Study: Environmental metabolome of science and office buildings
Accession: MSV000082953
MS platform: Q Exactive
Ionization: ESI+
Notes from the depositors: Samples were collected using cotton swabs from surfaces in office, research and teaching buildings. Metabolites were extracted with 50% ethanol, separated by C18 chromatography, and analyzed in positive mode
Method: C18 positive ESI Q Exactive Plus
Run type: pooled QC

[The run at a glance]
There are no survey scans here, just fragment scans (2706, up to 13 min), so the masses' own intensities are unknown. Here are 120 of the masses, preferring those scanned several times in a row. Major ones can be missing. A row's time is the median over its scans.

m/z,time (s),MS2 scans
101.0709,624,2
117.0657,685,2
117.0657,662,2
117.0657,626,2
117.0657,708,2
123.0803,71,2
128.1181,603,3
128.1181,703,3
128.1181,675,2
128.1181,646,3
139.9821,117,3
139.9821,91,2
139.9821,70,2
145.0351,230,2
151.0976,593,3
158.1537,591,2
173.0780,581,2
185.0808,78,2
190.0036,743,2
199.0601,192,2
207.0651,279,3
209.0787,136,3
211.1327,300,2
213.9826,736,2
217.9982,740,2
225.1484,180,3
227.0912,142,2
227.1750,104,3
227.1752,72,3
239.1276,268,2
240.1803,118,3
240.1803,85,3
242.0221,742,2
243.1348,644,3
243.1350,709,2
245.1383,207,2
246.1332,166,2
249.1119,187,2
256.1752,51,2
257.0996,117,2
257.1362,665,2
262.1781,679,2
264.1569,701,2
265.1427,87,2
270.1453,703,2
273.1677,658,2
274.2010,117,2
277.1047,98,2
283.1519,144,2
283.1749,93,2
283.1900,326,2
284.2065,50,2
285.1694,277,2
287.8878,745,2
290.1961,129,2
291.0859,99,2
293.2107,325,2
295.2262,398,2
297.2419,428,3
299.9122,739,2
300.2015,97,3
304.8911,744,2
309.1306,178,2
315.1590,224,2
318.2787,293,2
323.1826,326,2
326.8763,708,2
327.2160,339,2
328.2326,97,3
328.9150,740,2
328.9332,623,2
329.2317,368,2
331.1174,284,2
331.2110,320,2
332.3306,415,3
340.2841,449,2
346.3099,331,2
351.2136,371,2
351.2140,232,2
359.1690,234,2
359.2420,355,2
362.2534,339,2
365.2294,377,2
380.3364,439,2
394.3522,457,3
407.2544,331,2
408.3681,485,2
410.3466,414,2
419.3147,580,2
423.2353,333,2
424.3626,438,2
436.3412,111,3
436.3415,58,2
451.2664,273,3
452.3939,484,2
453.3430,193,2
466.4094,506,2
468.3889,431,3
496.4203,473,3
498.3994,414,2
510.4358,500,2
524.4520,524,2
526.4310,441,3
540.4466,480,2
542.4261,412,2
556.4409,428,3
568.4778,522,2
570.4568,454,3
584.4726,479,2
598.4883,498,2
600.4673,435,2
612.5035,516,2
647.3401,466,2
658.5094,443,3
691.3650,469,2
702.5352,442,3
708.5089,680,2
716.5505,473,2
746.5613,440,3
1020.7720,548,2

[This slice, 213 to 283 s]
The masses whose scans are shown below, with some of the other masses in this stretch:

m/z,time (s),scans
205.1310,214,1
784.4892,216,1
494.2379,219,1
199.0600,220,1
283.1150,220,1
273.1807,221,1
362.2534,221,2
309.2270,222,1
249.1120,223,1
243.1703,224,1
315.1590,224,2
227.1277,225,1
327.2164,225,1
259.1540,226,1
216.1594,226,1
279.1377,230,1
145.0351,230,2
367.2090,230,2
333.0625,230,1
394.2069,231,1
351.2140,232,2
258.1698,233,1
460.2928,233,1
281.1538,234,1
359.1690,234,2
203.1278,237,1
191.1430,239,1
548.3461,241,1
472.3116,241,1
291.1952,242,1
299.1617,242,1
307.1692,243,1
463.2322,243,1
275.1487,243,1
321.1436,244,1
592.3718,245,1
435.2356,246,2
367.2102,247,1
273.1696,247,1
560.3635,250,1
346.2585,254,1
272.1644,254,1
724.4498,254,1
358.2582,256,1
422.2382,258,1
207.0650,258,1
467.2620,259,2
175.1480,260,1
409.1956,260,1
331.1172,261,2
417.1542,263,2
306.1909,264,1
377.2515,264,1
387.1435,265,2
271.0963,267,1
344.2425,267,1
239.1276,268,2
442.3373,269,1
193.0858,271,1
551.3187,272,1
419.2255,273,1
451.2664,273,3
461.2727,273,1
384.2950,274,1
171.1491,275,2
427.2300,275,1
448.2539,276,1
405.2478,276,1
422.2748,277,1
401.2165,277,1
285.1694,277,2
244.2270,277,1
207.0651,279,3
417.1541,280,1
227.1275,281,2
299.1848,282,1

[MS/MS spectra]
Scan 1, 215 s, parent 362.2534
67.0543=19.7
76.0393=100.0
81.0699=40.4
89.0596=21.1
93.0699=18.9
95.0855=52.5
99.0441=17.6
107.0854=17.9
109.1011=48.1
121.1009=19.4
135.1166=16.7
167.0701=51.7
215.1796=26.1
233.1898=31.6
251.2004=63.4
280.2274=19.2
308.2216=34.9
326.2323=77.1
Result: Ion formula C18H36NO6+; adduct and structure open. (p = 1.00).
Peak formulas, by exact mass: 326.2323 = C18H32NO4+ | 308.2216 = C18H30NO3+ | 280.2274 = C17H30NO2+ | 251.2004 = C16H27O2+ | 233.1898 = C16H25O+ | 215.1796 = C16H23+ | 167.0701 = C9H11O3+ | 135.1166 = C10H15+ | 121.1009 = C9H13+ | 109.1011 = C8H13+ | 107.0854 = C8H11+ | 99.0441 = C5H7O2+ | 95.0855 = C7H11+ | 93.0699 = C7H9+ | 89.0596 = C4H9O2+ | 81.0699 = C6H9+ | 76.0393 = C2H6NO2+ | 67.0543 = C5H7+

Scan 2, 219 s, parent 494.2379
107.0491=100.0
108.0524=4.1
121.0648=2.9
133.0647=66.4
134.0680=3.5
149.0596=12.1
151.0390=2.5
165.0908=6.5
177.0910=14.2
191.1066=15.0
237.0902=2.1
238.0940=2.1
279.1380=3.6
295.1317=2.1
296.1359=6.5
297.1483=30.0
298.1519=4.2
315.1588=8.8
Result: Level 2: 1,7-bis(4-hydroxyphenyl)-5-[(2R,3R,4S,5S,6R)-3,4,5-trihydroxy-6-(hydroxymethyl)oxan-2-yl]oxyheptan-3-one | C25H32O9 | [M+NH4]+ | O=C(CCc1ccc(O)cc1)CC(CCc1ccc(O)cc1)OC1OC(CO)C(O)C(O)C1O Stereochemistry is not determined.
Peak formulas, by exact mass: 315.1588 = C19H23O4+ | 297.1483 = C19H21O3+ | 191.1066 = C12H15O2+ | 177.0910 = C11H13O2+ | 165.0908 = C10H13O2+ | 149.0596 = C9H9O2+ | 133.0647 = C9H9O+ | 121.0648 = C8H9O+ | 107.0491 = C7H7O+

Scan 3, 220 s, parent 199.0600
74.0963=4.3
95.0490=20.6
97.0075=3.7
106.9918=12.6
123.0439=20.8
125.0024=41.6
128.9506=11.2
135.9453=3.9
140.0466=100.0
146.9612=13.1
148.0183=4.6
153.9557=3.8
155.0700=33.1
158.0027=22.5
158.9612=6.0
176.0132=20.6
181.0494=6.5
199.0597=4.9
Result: C9H11O5+; most likely C9H10O5 as [M+H]+. No structure assigned. (p = 1.00).
Peak formulas, by exact mass: 199.0597 = C9H11O5+ (precursor) | 181.0494 = C9H9O4+ | 155.0700 = C8H11O3+ | 140.0466 = C7H8O3+• | 123.0439 = C7H7O2+ | 95.0490 = C6H7O+

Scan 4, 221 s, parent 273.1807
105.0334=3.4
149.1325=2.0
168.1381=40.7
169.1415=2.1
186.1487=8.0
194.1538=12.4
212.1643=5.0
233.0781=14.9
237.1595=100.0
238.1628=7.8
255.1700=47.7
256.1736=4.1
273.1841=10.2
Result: Ion formula probably C13H25N2O4+. (p = 0.62).
Peak formulas, by exact mass: 255.1700 = C13H23N2O3+ | 237.1595 = C13H21N2O2+ | 212.1643 = C12H22NO2+ | 194.1538 = C12H20NO+ | 186.1487 = C10H20NO2+ | 168.1381 = C10H18NO+

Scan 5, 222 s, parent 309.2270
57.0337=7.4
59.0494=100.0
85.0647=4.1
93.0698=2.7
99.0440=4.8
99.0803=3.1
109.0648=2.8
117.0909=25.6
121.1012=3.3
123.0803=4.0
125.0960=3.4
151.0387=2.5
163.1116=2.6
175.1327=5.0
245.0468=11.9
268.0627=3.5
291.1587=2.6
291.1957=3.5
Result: C15H33O6+; most likely C15H32O6 as [M+H]+. No structure assigned. (p = 0.99).
Candidates for C15H32O6 [M+H]+, with the chance of each: PPG (5), CC(O)COC(C)COC(C)COC(C)COC(C)CO, p=12% | none of these, p=88%
Peak formulas, by exact mass: 175.1327 = C9H19O3+ | 117.0909 = C6H13O2+ | 99.0440 = C5H7O2+ | 85.0647 = C5H9O+ | 59.0494 = C3H7O+ | 57.0337 = C3H5O+

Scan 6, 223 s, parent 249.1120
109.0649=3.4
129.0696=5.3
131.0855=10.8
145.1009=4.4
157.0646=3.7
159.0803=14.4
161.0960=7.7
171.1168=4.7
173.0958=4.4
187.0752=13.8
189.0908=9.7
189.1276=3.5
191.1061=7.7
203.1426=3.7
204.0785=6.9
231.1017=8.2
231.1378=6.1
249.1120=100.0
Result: Ion formula C14H17O4+; adduct and structure open. (p = 1.00).
Peak formulas, by exact mass: 249.1120 = C14H17O4+ (precursor) | 231.1017 = C14H15O3+ | 204.0785 = C12H12O3+• | 191.1061 = C12H15O2+ | 189.0908 = C12H13O2+ | 187.0752 = C12H11O2+ | 173.0958 = C12H13O+ | 171.1168 = C13H15+ | 161.0960 = C11H13O+ | 159.0803 = C11H11O+ | 157.0646 = C11H9O+ | 145.1009 = C11H13+ | 131.0855 = C10H11+ | 129.0696 = C10H9+ | 109.0649 = C7H9O+

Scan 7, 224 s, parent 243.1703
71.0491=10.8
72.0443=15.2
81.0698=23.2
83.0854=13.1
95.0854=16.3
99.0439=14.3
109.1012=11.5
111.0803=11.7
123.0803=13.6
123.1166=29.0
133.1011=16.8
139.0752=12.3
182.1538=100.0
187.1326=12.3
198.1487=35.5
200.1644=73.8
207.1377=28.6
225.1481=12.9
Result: C12H23N2O3+; most likely C12H22N2O3 as [M+H]+. No structure assigned. (p = 0.88).
Peak formulas, by exact mass: 200.1644 = C11H22NO2+ | 198.1487 = C11H20NO2+ | 187.1326 = C10H19O3+ | 182.1538 = C11H20NO+ | 139.0752 = C8H11O2+ | 133.1011 = C10H13+ | 123.1166 = C9H15+ | 123.0803 = C8H11O+ | 111.0803 = C7H11O+ | 109.1012 = C8H13+ | 99.0439 = C5H7O2+ | 95.0854 = C7H11+ | 83.0854 = C6H11+ | 81.0698 = C6H9+ | 72.0443 = C3H6NO+ | 71.0491 = C4H7O+

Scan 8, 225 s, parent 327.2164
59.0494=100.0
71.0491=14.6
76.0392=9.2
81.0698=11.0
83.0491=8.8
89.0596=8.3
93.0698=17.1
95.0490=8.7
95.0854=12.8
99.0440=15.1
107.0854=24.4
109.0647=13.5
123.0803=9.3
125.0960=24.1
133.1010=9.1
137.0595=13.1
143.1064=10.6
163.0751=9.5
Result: C18H31O5+; most likely C18H30O5 as [M+H]+. No structure assigned. (p = 0.83).
Peak formulas, by exact mass: 163.0751 = C10H11O2+ | 143.1064 = C8H15O2+ | 137.0595 = C8H9O2+ | 133.1010 = C10H13+ | 125.0960 = C8H13O+ | 123.0803 = C8H11O+ | 109.0647 = C7H9O+ | 107.0854 = C8H11+ | 99.0440 = C5H7O2+ | 95.0854 = C7H11+ | 95.0490 = C6H7O+ | 93.0698 = C7H9+ | 83.0491 = C5H7O+ | 81.0698 = C6H9+ | 71.0491 = C4H7O+ | 59.0494 = C3H7O+

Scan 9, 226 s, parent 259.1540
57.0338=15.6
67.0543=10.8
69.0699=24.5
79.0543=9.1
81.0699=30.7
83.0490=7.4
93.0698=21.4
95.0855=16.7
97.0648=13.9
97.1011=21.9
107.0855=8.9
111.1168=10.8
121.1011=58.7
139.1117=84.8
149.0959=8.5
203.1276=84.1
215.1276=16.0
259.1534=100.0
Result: Ion formula probably C13H23O5+. (p = 0.88).
Candidates for C13H22O5 [M+H]+, with the chance of each: 10-(oxiran-2-ylmethoxy)-10-oxodecanoic acid, O=C(O)CCCCCCCCC(=O)OCC1CO1, p=25% | none of these, p=75%
Peak formulas, by exact mass: 259.1534 = C13H23O5+ (precursor) | 215.1276 = C11H19O4+ | 203.1276 = C10H19O4+ | 149.0959 = C10H13O+ | 139.1117 = C9H15O+ | 121.1011 = C9H13+ | 111.1168 = C8H15+ | 107.0855 = C8H11+ | 97.1011 = C7H13+ | 97.0648 = C6H9O+ | 95.0855 = C7H11+ | 93.0698 = C7H9+ | 83.0490 = C5H7O+ | 81.0699 = C6H9+ | 79.0543 = C6H7+ | 69.0699 = C5H9+ | 67.0543 = C5H7+ | 57.0338 = C3H5O+

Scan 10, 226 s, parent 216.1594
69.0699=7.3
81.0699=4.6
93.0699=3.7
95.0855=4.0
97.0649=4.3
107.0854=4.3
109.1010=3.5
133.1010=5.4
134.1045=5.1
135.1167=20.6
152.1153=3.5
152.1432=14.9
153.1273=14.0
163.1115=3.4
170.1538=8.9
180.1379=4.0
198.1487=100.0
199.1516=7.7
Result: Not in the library, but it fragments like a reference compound (CCCC(C)CC(CN)CC(=O)O) offset by +27.9949 = +CO. That gives C11H21NO3 ([M+H]+). The formula is firmer than the structure.
Peak formulas, by exact mass: 198.1487 = C11H20NO2+ | 180.1379 = C11H18NO+ | 170.1538 = C10H20NO+ | 163.1115 = C11H15O+ | 153.1273 = C10H17O+ | 152.1432 = C10H18N+ | 135.1167 = C10H15+ | 109.1010 = C8H13+ | 107.0854 = C8H11+ | 97.0649 = C6H9O+ | 95.0855 = C7H11+ | 93.0699 = C7H9+ | 81.0699 = C6H9+ | 69.0699 = C5H9+

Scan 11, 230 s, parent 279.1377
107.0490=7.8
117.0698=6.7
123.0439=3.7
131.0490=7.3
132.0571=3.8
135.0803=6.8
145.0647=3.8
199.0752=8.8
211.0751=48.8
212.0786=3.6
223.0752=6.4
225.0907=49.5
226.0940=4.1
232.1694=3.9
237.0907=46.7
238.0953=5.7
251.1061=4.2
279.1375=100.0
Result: Ion formula C19H19O2+; adduct and structure open. (p = 0.99).
Peak formulas, by exact mass: 279.1375 = C19H19O2+ (precursor) | 251.1061 = C17H15O2+ | 237.0907 = C16H13O2+ | 225.0907 = C15H13O2+ | 223.0752 = C15H11O2+ | 211.0751 = C14H11O2+ | 199.0752 = C13H11O2+ | 145.0647 = C10H9O+ | 135.0803 = C9H11O+ | 131.0490 = C9H7O+ | 123.0439 = C7H7O2+ | 117.0698 = C9H9+ | 107.0490 = C7H7O+

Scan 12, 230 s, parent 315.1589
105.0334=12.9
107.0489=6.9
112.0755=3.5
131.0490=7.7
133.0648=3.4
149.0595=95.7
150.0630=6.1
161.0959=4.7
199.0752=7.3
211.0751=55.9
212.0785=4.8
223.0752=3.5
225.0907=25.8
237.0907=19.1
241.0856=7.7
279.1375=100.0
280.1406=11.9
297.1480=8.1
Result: Ion formula C19H23O4+; adduct and structure open. (p = 1.00).
Peak formulas, by exact mass: 297.1480 = C19H21O3+ | 279.1375 = C19H19O2+ | 241.0856 = C15H13O3+ | 237.0907 = C16H13O2+ | 225.0907 = C15H13O2+ | 211.0751 = C14H11O2+ | 199.0752 = C13H11O2+ | 161.0959 = C11H13O+ | 149.0595 = C9H9O2+ | 131.0490 = C9H7O+ | 107.0489 = C7H7O+ | 105.0334 = C7H5O+

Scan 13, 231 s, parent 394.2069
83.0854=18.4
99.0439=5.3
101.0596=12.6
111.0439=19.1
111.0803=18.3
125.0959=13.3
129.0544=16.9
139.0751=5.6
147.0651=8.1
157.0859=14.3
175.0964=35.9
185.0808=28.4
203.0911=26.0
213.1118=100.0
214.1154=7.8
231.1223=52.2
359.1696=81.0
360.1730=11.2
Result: C17H32NO9+; most likely C17H28O9 as [M+NH4]+. No structure assigned. (p = 0.98).
Peak formulas, by exact mass: 359.1696 = C17H27O8+ | 231.1223 = C11H19O5+ | 213.1118 = C11H17O4+ | 203.0911 = C9H15O5+ | 185.0808 = C9H13O4+ | 175.0964 = C8H15O4+ | 157.0859 = C8H13O3+ | 147.0651 = C6H11O4+ | 139.0751 = C8H11O2+ | 129.0544 = C6H9O3+ | 125.0959 = C8H13O+ | 111.0803 = C7H11O+ | 111.0439 = C6H7O2+ | 101.0596 = C5H9O2+ | 99.0439 = C5H7O2+ | 83.0854 = C6H11+

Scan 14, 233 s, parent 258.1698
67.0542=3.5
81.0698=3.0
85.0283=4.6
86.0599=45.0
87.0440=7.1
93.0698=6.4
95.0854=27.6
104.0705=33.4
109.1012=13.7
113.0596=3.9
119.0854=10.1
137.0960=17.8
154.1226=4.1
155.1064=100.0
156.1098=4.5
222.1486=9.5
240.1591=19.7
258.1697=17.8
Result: C13H24NO4+; most likely C13H23NO4 as [M+H]+. No structure assigned. (p = 0.89).
Peak formulas, by exact mass: 258.1697 = C13H24NO4+ (precursor) | 240.1591 = C13H22NO3+ | 222.1486 = C13H20NO2+ | 155.1064 = C9H15O2+ | 154.1226 = C9H16NO+ | 137.0960 = C9H13O+ | 119.0854 = C9H11+ | 109.1012 = C8H13+ | 104.0705 = C4H10NO2+ | 95.0854 = C7H11+ | 93.0698 = C7H9+ | 87.0440 = C4H7O2+ | 86.0599 = C4H8NO+ | 85.0283 = C4H5O2+

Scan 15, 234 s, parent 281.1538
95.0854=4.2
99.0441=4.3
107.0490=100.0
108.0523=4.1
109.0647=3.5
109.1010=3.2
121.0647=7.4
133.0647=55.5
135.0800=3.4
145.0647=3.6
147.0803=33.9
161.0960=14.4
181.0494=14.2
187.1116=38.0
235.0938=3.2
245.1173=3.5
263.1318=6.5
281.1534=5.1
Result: Ion formula C19H21O2+; adduct and structure open. (p = 0.98).
Peak formulas, by exact mass: 281.1534 = C19H21O2+ (precursor) | 187.1116 = C13H15O+ | 161.0960 = C11H13O+ | 147.0803 = C10H11O+ | 133.0647 = C9H9O+ | 121.0647 = C8H9O+ | 107.0490 = C7H7O+ | 99.0441 = C5H7O2+ | 95.0854 = C7H11+

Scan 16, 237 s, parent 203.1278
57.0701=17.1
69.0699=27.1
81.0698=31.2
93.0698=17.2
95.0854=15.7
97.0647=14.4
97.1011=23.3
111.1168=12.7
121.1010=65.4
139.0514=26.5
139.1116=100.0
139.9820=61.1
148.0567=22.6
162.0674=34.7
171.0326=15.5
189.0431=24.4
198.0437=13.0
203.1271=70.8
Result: C10H19O4+; most likely C10H18O4 as [M+H]+. No structure assigned. (p = 0.99).
Peak formulas, by exact mass: 203.1271 = C10H19O4+ (precursor) | 139.1116 = C9H15O+ | 121.1010 = C9H13+ | 111.1168 = C8H15+ | 97.1011 = C7H13+ | 97.0647 = C6H9O+ | 95.0854 = C7H11+ | 93.0698 = C7H9+ | 81.0698 = C6H9+ | 69.0699 = C5H9+ | 57.0701 = C4H9+

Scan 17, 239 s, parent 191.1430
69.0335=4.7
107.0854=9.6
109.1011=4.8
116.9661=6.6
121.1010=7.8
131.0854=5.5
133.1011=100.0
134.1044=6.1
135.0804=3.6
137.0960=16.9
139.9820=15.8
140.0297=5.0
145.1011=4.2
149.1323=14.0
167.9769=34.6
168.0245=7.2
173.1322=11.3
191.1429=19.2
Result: Ion formula C13H19O+; adduct and structure open. (p = 1.00).
Peak formulas, by exact mass: 191.1429 = C13H19O+ (precursor) | 173.1322 = C13H17+ | 149.1323 = C11H17+ | 145.1011 = C11H13+ | 137.0960 = C9H13O+ | 133.1011 = C10H13+ | 131.0854 = C10H11+ | 121.1010 = C9H13+ | 109.1011 = C8H13+ | 107.0854 = C8H11+ | 69.0335 = C4H5O+

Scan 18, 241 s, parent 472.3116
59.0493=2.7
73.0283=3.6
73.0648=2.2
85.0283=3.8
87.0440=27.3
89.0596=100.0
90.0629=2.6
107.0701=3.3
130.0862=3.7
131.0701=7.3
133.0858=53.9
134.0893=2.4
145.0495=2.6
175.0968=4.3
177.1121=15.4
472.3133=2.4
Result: C21H46NO10+; most likely C21H42O10 as [M+NH4]+. No structure assigned. (p = 0.90).
Candidates for C21H42O10 [M+NH4]+, with the chance of each: C=C(C)OCCOCCOCCOCCOCCOCCOCCOCCOCCO (in silico), p=8% | CC1(C)OCCOCCOCCOCCOCCOCCOCCOCCOCCO1 (in silico), p=4% | none of these, p=88%
Peak formulas, by exact mass: 472.3133 = C21H46NO10+ (precursor) | 177.1121 = C8H17O4+ | 175.0968 = C8H15O4+ | 133.0858 = C6H13O3+ | 131.0701 = C6H11O3+ | 89.0596 = C4H9O2+ | 87.0440 = C4H7O2+

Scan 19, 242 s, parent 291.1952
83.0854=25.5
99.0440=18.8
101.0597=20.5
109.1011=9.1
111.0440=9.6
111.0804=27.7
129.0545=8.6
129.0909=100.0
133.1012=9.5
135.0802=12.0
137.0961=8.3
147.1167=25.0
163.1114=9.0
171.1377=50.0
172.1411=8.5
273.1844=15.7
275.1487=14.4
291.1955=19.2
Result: Ion formula C18H27O3+; adduct and structure open. (p = 1.00).
Peak formulas, by exact mass: 291.1955 = C18H27O3+ (precursor) | 273.1844 = C18H25O2+ | 171.1377 = C10H19O2+ | 163.1114 = C11H15O+ | 147.1167 = C11H15+ | 137.0961 = C9H13O+ | 135.0802 = C9H11O+ | 133.1012 = C10H13+ | 129.0909 = C7H13O2+ | 129.0545 = C6H9O3+ | 111.0804 = C7H11O+ | 111.0440 = C6H7O2+ | 109.1011 = C8H13+ | 101.0597 = C5H9O2+ | 99.0440 = C5H7O2+ | 83.0854 = C6H11+

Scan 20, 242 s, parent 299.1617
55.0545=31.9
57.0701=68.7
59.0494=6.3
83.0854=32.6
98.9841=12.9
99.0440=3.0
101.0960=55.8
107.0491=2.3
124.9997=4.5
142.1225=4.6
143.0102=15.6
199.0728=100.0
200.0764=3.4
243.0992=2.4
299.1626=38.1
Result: Bis(2-butoxyethyl) hydrogen phosphate, C12H27O6P, [M+H]+, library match (level 2). SMILES CCCCOCCOP(=O)(O)OCCOCCCC.
Peak formulas, by exact mass: 299.1626 = C12H28O6P+ (precursor) | 243.0992 = C8H20O6P+ (piece *OCCOP(=O)(O)OCCOCCCC) | 199.0728 = C6H16O5P+ (piece *OP(=O)(O)OCCOCCCC) | 143.0102 = C2H8O5P+ | 101.0960 = C6H13O+ (piece *CCOCCCC) | 98.9841 = H4O4P+ | 83.0854 = C6H11+ | 59.0494 = C3H7O+ | 57.0701 = C4H9+ (piece *CCCC) | 55.0545 = C4H7+

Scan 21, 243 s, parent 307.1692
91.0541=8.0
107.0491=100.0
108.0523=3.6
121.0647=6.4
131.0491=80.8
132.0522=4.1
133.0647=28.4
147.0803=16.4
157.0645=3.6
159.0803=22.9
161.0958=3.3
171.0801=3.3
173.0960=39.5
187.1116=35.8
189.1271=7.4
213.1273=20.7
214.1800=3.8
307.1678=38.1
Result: Ion formula C21H23O2+; adduct and structure open. (p = 0.98).
Peak formulas, by exact mass: 307.1678 = C21H23O2+ (precursor) | 213.1273 = C15H17O+ | 189.1271 = C13H17O+ | 187.1116 = C13H15O+ | 173.0960 = C12H13O+ | 159.0803 = C11H11O+ | 147.0803 = C10H11O+ | 133.0647 = C9H9O+ | 131.0491 = C9H7O+ | 121.0647 = C8H9O+ | 107.0491 = C7H7O+ | 91.0541 = C7H7+

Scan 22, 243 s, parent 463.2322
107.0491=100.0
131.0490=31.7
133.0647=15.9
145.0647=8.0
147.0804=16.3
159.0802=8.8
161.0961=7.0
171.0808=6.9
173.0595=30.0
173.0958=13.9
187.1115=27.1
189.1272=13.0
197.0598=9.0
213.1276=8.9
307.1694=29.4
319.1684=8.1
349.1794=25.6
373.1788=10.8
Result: C25H34O8, [M+H]+: 2-[1,7-bis(4-hydroxyphenyl)heptan-3-yloxy]-6-(hydroxymethyl)oxane-3,4,5-triol or an isomer (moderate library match). OCC1OC(OC(CCCCc2ccc(O)cc2)CCc2ccc(O)cc2)C(O)C(O)C1O.
Peak formulas, by exact mass: 373.1788 = C25H25O3+ | 349.1794 = C23H25O3+ | 319.1684 = C22H23O2+ | 213.1276 = C15H17O+ | 197.0598 = C13H9O2+ | 189.1272 = C13H17O+ | 187.1115 = C13H15O+ | 173.0958 = C12H13O+ | 173.0595 = C11H9O2+ | 171.0808 = C12H11O+ | 161.0961 = C11H13O+ | 159.0802 = C11H11O+ | 147.0804 = C10H11O+ | 145.0647 = C10H9O+ | 133.0647 = C9H9O+ | 131.0490 = C9H7O+ | 107.0491 = C7H7O+

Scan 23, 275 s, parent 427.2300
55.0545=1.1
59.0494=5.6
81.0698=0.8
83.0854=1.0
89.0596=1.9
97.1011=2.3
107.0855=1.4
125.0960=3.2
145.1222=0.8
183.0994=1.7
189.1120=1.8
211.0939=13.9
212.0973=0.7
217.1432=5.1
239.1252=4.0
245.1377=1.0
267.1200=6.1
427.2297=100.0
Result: Ion formula probably C20H36NaO8+.
Peak formulas, by exact mass: 427.2297 = C20H36NaO8+ (precursor) | 267.1200 = C12H20NaO5+ | 245.1377 = C12H21O5+ | 239.1252 = C11H20NaO4+ | 217.1432 = C11H21O4+ | 211.0939 = C9H16NaO4+ | 189.1120 = C9H17O4+ | 183.0994 = C8H16NaO3+ | 145.1222 = C8H17O2+ | 125.0960 = C8H13O+ | 107.0855 = C8H11+ | 97.1011 = C7H13+ | 89.0596 = C4H9O2+ | 83.0854 = C6H11+ | 81.0698 = C6H9+ | 59.0494 = C3H7O+ | 55.0545 = C4H7+

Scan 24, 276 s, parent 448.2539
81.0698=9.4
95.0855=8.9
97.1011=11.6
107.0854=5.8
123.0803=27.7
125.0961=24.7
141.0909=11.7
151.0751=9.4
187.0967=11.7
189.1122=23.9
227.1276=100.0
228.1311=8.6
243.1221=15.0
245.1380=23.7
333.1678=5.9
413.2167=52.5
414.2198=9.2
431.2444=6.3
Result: Ion formula probably C21H38NO9+.
Peak formulas, by exact mass: 413.2167 = C21H33O8+ | 245.1380 = C12H21O5+ | 243.1221 = C12H19O5+ | 227.1276 = C12H19O4+ | 189.1122 = C9H17O4+ | 187.0967 = C9H15O4+ | 151.0751 = C9H11O2+ | 141.0909 = C8H13O2+ | 125.0961 = C8H13O+ | 123.0803 = C8H11O+ | 107.0854 = C8H11+ | 97.1011 = C7H13+ | 95.0855 = C7H11+ | 81.0698 = C6H9+

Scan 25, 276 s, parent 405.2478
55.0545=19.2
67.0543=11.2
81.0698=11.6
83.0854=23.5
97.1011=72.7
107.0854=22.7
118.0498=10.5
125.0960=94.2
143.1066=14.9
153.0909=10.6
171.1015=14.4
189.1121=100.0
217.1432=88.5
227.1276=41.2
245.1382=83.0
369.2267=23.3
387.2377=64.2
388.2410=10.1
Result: Ion formula probably C20H37O8+.
Peak formulas, by exact mass: 387.2377 = C20H35O7+ | 369.2267 = C20H33O6+ | 245.1382 = C12H21O5+ | 227.1276 = C12H19O4+ | 217.1432 = C11H21O4+ | 189.1121 = C9H17O4+ | 171.1015 = C9H15O3+ | 153.0909 = C9H13O2+ | 143.1066 = C8H15O2+ | 125.0960 = C8H13O+ | 107.0854 = C8H11+ | 97.1011 = C7H13+ | 83.0854 = C6H11+ | 81.0698 = C6H9+ | 67.0543 = C5H7+ | 55.0545 = C4H7+

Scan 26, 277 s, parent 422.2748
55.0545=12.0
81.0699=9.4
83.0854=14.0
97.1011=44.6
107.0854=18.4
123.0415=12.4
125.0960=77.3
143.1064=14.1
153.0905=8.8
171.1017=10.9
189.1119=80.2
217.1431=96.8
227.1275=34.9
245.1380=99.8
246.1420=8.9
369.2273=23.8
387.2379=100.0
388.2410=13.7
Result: Ion formula probably C20H40NO8+.
Peak formulas, by exact mass: 387.2379 = C20H35O7+ | 369.2273 = C20H33O6+ | 245.1380 = C12H21O5+ | 227.1275 = C12H19O4+ | 217.1431 = C11H21O4+ | 189.1119 = C9H17O4+ | 171.1017 = C9H15O3+ | 153.0905 = C9H13O2+ | 143.1064 = C8H15O2+ | 125.0960 = C8H13O+ | 107.0854 = C8H11+ | 97.1011 = C7H13+ | 83.0854 = C6H11+ | 81.0699 = C6H9+ | 55.0545 = C4H7+

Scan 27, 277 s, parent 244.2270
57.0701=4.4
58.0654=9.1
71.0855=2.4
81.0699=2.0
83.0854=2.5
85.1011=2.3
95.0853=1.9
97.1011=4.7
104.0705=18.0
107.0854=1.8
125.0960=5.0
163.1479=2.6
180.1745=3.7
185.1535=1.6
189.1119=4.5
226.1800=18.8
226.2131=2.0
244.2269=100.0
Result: C14H30NO2+; most likely C14H29NO2 as [M+H]+. No structure assigned. (p = 0.80).
Peak formulas, by exact mass: 244.2269 = C14H30NO2+ (precursor) | 185.1535 = C11H21O2+ | 180.1745 = C12H22N+ | 163.1479 = C12H19+ | 125.0960 = C8H13O+ | 107.0854 = C8H11+ | 104.0705 = C4H10NO2+ | 97.1011 = C7H13+ | 95.0853 = C7H11+ | 85.1011 = C6H13+ | 83.0854 = C6H11+ | 81.0699 = C6H9+ | 71.0855 = C5H11+ | 58.0654 = C3H8N+ | 57.0701 = C4H9+

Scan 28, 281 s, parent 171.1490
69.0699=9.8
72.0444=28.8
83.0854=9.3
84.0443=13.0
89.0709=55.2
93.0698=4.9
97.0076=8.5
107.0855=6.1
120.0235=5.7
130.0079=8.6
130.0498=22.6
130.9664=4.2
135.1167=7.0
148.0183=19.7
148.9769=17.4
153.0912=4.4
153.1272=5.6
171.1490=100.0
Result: C9H19N2O+; most likely C9H18N2O as [M+H]+. No structure assigned. (p = 0.89).
Candidates for C9H18N2O [M+H]+, with the chance of each: 3-Cyclohexyl-1,1-dimethylurea, CN(C)C(=O)NC1CCCCC1, p=14% | none of these, p=86%
Peak formulas, by exact mass: 171.1490 = C9H19N2O+ (precursor) | 107.0855 = C8H11+ | 93.0698 = C7H9+ | 89.0709 = C3H9N2O+ | 84.0443 = C4H6NO+ | 83.0854 = C6H11+ | 72.0444 = C3H6NO+ | 69.0699 = C5H9+

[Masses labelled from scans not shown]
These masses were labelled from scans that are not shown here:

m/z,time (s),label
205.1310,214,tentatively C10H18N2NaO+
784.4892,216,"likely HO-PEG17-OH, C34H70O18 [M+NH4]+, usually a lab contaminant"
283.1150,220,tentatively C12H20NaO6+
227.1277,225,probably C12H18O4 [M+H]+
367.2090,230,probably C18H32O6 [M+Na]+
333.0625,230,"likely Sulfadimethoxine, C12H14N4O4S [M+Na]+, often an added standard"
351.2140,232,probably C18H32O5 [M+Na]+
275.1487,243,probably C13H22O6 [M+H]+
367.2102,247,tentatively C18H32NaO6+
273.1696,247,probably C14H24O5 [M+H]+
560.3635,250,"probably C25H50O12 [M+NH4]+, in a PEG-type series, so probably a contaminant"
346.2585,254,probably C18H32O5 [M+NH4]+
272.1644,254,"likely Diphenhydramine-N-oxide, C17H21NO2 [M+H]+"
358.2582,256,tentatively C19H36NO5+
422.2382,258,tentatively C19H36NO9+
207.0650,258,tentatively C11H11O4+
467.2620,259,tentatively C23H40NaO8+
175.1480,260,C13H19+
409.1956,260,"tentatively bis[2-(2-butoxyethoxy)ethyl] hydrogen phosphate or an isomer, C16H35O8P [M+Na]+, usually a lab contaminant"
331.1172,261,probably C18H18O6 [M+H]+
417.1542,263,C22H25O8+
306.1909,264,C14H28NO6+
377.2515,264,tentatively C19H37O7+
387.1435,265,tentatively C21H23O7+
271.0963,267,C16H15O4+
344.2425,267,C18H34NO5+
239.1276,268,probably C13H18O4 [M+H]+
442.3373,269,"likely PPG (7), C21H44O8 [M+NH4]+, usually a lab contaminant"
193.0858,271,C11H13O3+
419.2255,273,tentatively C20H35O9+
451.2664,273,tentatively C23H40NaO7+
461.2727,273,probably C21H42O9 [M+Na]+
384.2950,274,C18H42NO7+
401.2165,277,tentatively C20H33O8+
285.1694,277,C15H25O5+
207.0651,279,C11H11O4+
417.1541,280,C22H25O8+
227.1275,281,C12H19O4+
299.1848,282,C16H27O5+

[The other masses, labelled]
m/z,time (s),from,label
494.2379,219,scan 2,"putatively 1,7-bis(4-hydroxyphenyl)-5-[(2R,3R,4S,5S,6R)-3,4,5-trihydroxy-6-(hydroxymethyl)oxan-2-yl]oxyheptan-3-one or an isomer, C25H32O9 [M+NH4]+"
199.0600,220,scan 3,probably C9H10O5 [M+H]+
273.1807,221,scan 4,tentatively C13H25N2O4+
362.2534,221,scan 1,C18H36NO6+
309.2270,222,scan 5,probably C15H32O6 [M+H]+
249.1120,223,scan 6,C14H17O4+
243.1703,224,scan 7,probably C12H22N2O3 [M+H]+
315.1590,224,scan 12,C19H23O4+
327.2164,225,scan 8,probably C18H30O5 [M+H]+
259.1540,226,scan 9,tentatively C13H23O5+
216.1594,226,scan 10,probably C11H21NO3 [M+H]+
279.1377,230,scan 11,C19H19O2+
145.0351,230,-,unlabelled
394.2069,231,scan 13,probably C17H28O9 [M+NH4]+
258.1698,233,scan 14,probably C13H23NO4 [M+H]+
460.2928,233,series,"probably a PEG-type polymer or detergent, one of a series 44.026 Da apart in neutral mass"
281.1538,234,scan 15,C19H21O2+
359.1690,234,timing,probably [M+H-H2O]+ of the molecule that gives 394.2069 (C17H28O9)
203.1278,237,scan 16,probably C10H18O4 [M+H]+
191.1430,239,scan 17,C13H19O+
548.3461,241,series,"probably a PEG-type polymer or detergent, one of a series 44.026 Da apart in neutral mass"
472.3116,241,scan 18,"probably C21H42O10 [M+NH4]+, in a PEG-type series, so probably a contaminant"
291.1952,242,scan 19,C18H27O3+
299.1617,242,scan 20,"putatively Bis(2-butoxyethyl) hydrogen phosphate, C12H27O6P [M+H]+, usually a lab contaminant"
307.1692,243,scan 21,C21H23O2+
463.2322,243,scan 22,"tentatively 2-[1,7-bis(4-hydroxyphenyl)heptan-3-yloxy]-6-(hydroxymethyl)oxane-3,4,5-triol or an isomer, C25H34O8 [M+H]+"
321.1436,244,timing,"probably [M+Na]+ of the molecule that gives 299.1617 (putatively Bis(2-butoxyethyl) hydrogen phosphate), usually a lab contaminant"
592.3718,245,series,"probably a PEG-type polymer or detergent, one of a series 44.026 Da apart in neutral mass"
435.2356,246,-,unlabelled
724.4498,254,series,"probably a PEG-type polymer or detergent, one of a series 44.026 Da apart in neutral mass"
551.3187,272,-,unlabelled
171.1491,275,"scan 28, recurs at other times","probably C9H18N2O [M+H]+ (perhaps background, or a peak's tail)"
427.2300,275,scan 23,tentatively C20H36NaO8+
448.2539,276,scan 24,tentatively C21H38NO9+
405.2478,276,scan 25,tentatively C20H37O8+
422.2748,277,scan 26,tentatively C20H40NO8+
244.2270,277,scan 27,probably C14H29NO2 [M+H]+

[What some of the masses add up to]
- At 231 s, 2 masses probably come from one molecule, C17H28O9: 394.2069 [M+NH4]+ and 359.1690 [M+H-H2O]+.
- At 242 s, 2 masses probably come from one molecule, putatively Bis(2-butoxyethyl) hydrogen phosphate (C12H27O6P), usually a lab contaminant: 299.1617 [M+H]+ and 321.1436 [M+Na]+.